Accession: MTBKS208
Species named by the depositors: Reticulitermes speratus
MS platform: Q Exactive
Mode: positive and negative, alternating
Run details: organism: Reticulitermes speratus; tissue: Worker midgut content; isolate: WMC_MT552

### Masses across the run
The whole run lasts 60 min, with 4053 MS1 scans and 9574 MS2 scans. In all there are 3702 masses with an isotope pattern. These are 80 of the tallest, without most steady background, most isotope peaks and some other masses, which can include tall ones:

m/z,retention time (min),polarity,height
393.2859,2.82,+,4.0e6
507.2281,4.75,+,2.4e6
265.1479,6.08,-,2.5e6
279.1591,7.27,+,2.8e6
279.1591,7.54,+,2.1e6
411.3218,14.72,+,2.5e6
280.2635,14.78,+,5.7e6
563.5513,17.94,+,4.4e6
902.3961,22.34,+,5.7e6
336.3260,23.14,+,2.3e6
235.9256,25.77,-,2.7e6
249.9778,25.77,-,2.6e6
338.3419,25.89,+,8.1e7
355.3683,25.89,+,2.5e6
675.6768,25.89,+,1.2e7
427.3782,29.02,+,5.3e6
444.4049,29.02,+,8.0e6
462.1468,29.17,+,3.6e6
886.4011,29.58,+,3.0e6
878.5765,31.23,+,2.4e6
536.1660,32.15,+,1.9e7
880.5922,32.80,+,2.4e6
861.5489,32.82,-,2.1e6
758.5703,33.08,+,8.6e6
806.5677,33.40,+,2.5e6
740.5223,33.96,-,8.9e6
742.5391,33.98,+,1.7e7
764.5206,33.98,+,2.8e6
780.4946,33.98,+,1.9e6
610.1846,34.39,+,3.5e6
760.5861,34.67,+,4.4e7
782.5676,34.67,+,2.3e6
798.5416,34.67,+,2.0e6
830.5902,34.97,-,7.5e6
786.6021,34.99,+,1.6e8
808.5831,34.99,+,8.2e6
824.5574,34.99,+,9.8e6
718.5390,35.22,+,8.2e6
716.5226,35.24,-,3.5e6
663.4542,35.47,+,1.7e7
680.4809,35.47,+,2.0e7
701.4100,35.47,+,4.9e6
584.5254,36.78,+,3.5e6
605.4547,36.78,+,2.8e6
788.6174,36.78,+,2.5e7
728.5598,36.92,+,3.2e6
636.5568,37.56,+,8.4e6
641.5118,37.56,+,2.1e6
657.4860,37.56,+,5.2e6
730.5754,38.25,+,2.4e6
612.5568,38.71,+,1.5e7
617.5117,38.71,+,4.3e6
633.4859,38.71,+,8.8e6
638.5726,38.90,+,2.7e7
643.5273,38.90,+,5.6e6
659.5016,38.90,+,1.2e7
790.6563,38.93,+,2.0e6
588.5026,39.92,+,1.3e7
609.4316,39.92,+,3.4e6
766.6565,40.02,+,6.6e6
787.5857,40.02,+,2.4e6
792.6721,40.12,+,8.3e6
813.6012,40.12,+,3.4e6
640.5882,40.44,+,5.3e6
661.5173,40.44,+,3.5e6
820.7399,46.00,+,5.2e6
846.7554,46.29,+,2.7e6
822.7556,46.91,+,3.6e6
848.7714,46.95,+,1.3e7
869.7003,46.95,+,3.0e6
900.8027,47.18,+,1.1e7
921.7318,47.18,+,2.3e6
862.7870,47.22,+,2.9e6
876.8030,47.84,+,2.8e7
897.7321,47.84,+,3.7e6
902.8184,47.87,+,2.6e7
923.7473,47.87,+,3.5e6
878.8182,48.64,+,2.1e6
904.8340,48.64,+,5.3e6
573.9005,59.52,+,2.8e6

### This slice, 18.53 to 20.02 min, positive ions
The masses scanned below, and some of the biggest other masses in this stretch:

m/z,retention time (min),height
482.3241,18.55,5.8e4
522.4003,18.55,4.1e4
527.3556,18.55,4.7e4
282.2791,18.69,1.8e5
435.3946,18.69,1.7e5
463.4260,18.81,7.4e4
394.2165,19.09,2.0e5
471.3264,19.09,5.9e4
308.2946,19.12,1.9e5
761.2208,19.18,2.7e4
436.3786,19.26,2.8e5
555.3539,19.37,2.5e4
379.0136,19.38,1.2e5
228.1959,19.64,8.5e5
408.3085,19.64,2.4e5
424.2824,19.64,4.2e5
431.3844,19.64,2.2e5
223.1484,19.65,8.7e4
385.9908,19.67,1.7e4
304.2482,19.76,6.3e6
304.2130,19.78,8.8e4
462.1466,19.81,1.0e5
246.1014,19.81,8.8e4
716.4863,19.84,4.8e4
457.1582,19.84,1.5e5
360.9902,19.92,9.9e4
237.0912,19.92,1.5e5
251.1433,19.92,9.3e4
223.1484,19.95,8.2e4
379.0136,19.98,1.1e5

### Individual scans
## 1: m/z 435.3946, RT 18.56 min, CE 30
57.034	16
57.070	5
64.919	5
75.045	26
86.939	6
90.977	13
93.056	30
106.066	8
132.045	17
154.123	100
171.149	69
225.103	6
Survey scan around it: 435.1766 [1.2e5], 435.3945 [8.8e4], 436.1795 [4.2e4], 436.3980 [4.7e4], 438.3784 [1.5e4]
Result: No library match. Candidate ion formulas, none certain: C27H51N2O2+ 0.84. Top candidate: [M+H]+ of C27H50N2O2. Under C27H51N2O2+: assigned product ions: 171.149 C9H19N2O+, 154.123 C9H16NO+, 132.045 C8H6NO+, 106.066 C7H8N+, 75.045 C3H7O2+, 57.070 C4H9+, 57.034 C3H5O+. The spectrum may be mixed.

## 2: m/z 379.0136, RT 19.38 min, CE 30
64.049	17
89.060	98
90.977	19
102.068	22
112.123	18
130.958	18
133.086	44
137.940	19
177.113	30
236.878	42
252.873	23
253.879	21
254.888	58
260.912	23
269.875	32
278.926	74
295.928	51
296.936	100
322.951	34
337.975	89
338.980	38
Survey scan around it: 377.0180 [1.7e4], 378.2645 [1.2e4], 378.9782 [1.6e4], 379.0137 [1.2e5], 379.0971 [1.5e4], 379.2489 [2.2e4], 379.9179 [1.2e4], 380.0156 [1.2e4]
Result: Likely inorganic or metal-containing ion.

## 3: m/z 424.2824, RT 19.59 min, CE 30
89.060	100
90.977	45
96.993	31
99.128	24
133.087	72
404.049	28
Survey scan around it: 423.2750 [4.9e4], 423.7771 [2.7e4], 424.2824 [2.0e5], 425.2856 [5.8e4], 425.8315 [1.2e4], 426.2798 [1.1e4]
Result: Ion C22H43KNO4+, likely [M+K]+ of C22H43NO4; structure open. This ion alone may not settle the call.
Fragment ions:
- m/z 96.993 C4HO3+

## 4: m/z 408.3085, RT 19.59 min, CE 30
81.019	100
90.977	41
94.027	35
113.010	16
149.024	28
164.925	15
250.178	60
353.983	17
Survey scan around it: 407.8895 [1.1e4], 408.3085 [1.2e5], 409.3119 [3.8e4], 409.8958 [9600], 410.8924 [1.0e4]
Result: Elutes with scan 3, and the two masses fit one molecule, C22H43NO4, as [M+K]+ there and [M+Na]+ here. So this ion is probably C22H43NNaO4+.
Fragment ions:
- m/z 94.027 C3H5NNaO+
- m/z 250.178 C13H25NNaO2+

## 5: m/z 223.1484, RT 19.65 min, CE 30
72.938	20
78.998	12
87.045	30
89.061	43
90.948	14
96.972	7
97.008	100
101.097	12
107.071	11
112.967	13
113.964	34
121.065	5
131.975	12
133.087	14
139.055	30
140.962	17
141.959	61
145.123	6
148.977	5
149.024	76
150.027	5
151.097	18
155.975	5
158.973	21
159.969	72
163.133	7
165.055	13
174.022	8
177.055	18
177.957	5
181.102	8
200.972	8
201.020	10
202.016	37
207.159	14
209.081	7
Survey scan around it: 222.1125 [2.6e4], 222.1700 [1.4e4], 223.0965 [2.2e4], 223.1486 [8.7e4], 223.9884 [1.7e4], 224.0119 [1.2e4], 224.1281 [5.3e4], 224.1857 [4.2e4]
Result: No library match. Formula: undetermined.

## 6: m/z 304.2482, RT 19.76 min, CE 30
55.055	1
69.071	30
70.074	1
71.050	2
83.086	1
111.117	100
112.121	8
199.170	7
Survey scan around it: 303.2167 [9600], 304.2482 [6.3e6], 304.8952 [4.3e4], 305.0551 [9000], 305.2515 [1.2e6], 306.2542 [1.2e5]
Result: [M+NH4]+ of C16H30O4, probably 2,2,4-Trimethyl-1,3-pentadienol diisobutyrate, CC(C)C(=O)OCC(C)(C)C(OC(=O)C(C)C)C(C)C.
Fragment ions:
- m/z 69.071 C5H9+
- m/z 111.117 C8H15+
- m/z 199.170 C12H23O2+
Candidates for C16H30O4 [M+NH4]+, with the chance of each:
- 2,2,4-Trimethyl-1,3-pentadienol diisobutyrate, CC(C)C(=O)OCC(C)(C)C(OC(=O)C(C)C)C(C)C (0.87)
- (3-butanoyloxy-2,2,4-trimethylpentyl) butanoate, CCCC(=O)OCC(C)(C)C(OC(=O)CCC)C(C)C (0.04)
- none of these (0.09)

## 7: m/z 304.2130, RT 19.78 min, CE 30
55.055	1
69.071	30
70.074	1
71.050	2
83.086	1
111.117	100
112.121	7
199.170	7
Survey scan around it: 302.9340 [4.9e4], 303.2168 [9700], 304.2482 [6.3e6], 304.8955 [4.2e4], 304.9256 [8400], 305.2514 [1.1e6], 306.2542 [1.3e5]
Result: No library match. Formula: undetermined. The spectrum may be mixed.

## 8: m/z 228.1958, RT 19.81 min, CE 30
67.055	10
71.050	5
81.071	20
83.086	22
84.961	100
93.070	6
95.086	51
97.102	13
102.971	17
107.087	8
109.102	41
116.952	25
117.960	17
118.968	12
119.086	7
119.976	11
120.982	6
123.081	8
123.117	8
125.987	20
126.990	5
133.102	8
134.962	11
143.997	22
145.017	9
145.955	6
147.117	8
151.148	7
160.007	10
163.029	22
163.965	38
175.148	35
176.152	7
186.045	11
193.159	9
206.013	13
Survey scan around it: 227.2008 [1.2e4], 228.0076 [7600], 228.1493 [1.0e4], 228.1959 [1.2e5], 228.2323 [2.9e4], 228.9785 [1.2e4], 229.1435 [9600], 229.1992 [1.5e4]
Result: The ion is C13H26NO2+. This scan alone may not settle the call. Much of the strong signal is not assigned to this ion.

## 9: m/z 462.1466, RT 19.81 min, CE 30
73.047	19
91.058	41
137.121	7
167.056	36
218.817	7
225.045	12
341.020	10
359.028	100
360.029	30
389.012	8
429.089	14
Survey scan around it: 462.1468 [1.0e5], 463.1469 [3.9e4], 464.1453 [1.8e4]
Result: Likely siloxane background ion.

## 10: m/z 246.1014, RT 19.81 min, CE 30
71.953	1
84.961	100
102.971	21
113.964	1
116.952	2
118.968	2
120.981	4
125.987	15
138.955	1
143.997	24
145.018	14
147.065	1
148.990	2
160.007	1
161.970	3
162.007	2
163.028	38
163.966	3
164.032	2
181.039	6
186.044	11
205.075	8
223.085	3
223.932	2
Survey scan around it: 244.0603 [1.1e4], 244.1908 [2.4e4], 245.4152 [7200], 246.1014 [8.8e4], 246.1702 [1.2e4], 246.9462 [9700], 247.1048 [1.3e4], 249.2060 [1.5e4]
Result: Reads as calcium adduct ion (CaC9H20NO4+).

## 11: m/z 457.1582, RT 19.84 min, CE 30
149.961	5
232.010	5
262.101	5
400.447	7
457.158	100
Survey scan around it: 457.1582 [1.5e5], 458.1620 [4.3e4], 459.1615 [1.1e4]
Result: The ion is C21H26N2NaO8+. This ion alone may not settle the call.

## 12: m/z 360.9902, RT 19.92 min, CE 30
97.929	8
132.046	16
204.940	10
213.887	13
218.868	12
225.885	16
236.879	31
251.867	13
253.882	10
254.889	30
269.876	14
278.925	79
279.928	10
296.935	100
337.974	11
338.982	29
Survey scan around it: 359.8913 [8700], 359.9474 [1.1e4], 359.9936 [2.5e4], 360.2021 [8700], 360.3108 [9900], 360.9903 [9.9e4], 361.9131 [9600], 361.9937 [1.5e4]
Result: Likely inorganic or metal-containing ion.

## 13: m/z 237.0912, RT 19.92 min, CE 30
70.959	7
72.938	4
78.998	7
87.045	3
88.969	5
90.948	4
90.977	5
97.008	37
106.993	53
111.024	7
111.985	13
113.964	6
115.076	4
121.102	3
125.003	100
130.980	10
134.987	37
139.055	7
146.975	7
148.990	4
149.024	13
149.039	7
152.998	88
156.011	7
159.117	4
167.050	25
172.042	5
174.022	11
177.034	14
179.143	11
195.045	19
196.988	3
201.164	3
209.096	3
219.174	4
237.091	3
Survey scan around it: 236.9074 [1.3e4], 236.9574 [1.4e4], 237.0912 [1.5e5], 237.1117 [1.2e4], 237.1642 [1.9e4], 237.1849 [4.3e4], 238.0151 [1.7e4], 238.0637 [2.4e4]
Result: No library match. Formula: undetermined. Precursor loses C3H6 to 195.045.

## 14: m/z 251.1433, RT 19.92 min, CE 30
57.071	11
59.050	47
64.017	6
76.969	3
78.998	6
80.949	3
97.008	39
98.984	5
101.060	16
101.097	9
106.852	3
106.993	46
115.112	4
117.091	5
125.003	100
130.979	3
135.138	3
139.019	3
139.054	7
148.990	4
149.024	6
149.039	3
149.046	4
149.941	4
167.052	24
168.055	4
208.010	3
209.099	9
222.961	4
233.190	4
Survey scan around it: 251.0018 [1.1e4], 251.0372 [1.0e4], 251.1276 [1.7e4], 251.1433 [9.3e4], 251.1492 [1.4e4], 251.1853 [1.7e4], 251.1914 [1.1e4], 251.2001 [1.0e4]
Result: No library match. Formula: undetermined. The spectrum may be mixed.

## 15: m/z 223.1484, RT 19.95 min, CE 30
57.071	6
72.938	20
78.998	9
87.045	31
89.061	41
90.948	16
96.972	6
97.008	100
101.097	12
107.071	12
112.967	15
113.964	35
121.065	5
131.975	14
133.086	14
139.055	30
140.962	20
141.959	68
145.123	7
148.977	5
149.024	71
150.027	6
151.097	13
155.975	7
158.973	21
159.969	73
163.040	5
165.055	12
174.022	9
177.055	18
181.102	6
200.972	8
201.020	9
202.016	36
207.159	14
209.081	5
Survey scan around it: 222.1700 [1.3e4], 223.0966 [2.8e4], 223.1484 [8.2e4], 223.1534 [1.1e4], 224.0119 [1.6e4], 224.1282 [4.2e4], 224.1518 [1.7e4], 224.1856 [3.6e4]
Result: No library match. Formula: undetermined.

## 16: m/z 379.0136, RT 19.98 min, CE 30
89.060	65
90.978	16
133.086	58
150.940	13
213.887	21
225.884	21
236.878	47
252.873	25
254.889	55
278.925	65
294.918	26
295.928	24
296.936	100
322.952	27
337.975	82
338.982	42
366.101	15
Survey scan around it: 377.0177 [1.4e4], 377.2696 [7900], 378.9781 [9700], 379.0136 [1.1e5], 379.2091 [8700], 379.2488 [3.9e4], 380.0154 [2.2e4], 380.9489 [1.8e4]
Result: Likely inorganic or metal-containing ion.

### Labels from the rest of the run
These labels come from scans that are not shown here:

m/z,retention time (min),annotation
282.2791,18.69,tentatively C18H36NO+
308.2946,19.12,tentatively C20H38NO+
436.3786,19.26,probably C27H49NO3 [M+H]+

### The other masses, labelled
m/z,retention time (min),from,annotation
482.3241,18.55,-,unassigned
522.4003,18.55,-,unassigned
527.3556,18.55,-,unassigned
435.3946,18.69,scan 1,unassigned
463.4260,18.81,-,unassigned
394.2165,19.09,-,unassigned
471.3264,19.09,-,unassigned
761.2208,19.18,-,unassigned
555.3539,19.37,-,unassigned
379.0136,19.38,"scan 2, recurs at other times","probably an inorganic or metal-containing ion (perhaps background, or a peak's tail)"
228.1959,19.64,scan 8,probably C13H26NO2+ (the spectrum may be mixed)
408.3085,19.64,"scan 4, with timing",probably [M+Na]+ of the molecule that gives 424.2824 (C22H43NO4)
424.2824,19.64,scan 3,probably C22H43NO4 [M+K]+
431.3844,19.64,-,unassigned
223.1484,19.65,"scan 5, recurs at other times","unassigned (perhaps background, or a peak's tail)"
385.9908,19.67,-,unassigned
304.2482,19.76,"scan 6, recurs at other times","likely 2,2,4-Trimethyl-1,3-pentadienol diisobutyrate, C16H30O4 [M+NH4]+, usually a lab contaminant (perhaps background, or a peak's tail)"
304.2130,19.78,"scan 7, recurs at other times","unassigned (perhaps background, or a peak's tail)"
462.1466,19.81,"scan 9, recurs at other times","probably a siloxane background ion (perhaps background, or a peak's tail)"
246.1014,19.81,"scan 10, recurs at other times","probably a calcium adduct ion (perhaps background, or a peak's tail)"
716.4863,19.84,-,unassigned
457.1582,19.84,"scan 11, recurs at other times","probably C21H26N2NaO8+ (perhaps background, or a peak's tail)"
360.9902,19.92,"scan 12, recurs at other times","probably an inorganic or metal-containing ion (perhaps background, or a peak's tail)"
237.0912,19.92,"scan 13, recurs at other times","unassigned (perhaps background, or a peak's tail)"
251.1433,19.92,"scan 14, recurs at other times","unassigned (perhaps background, or a peak's tail)"
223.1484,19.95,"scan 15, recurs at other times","unassigned (perhaps background, or a peak's tail)"
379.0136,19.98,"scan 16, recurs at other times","probably an inorganic or metal-containing ion (perhaps background, or a peak's tail)"

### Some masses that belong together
- At 19.64 min, 2 masses probably come from one molecule, C22H43NO4: 424.2824 [M+K]+ and 408.3085 [M+Na]+.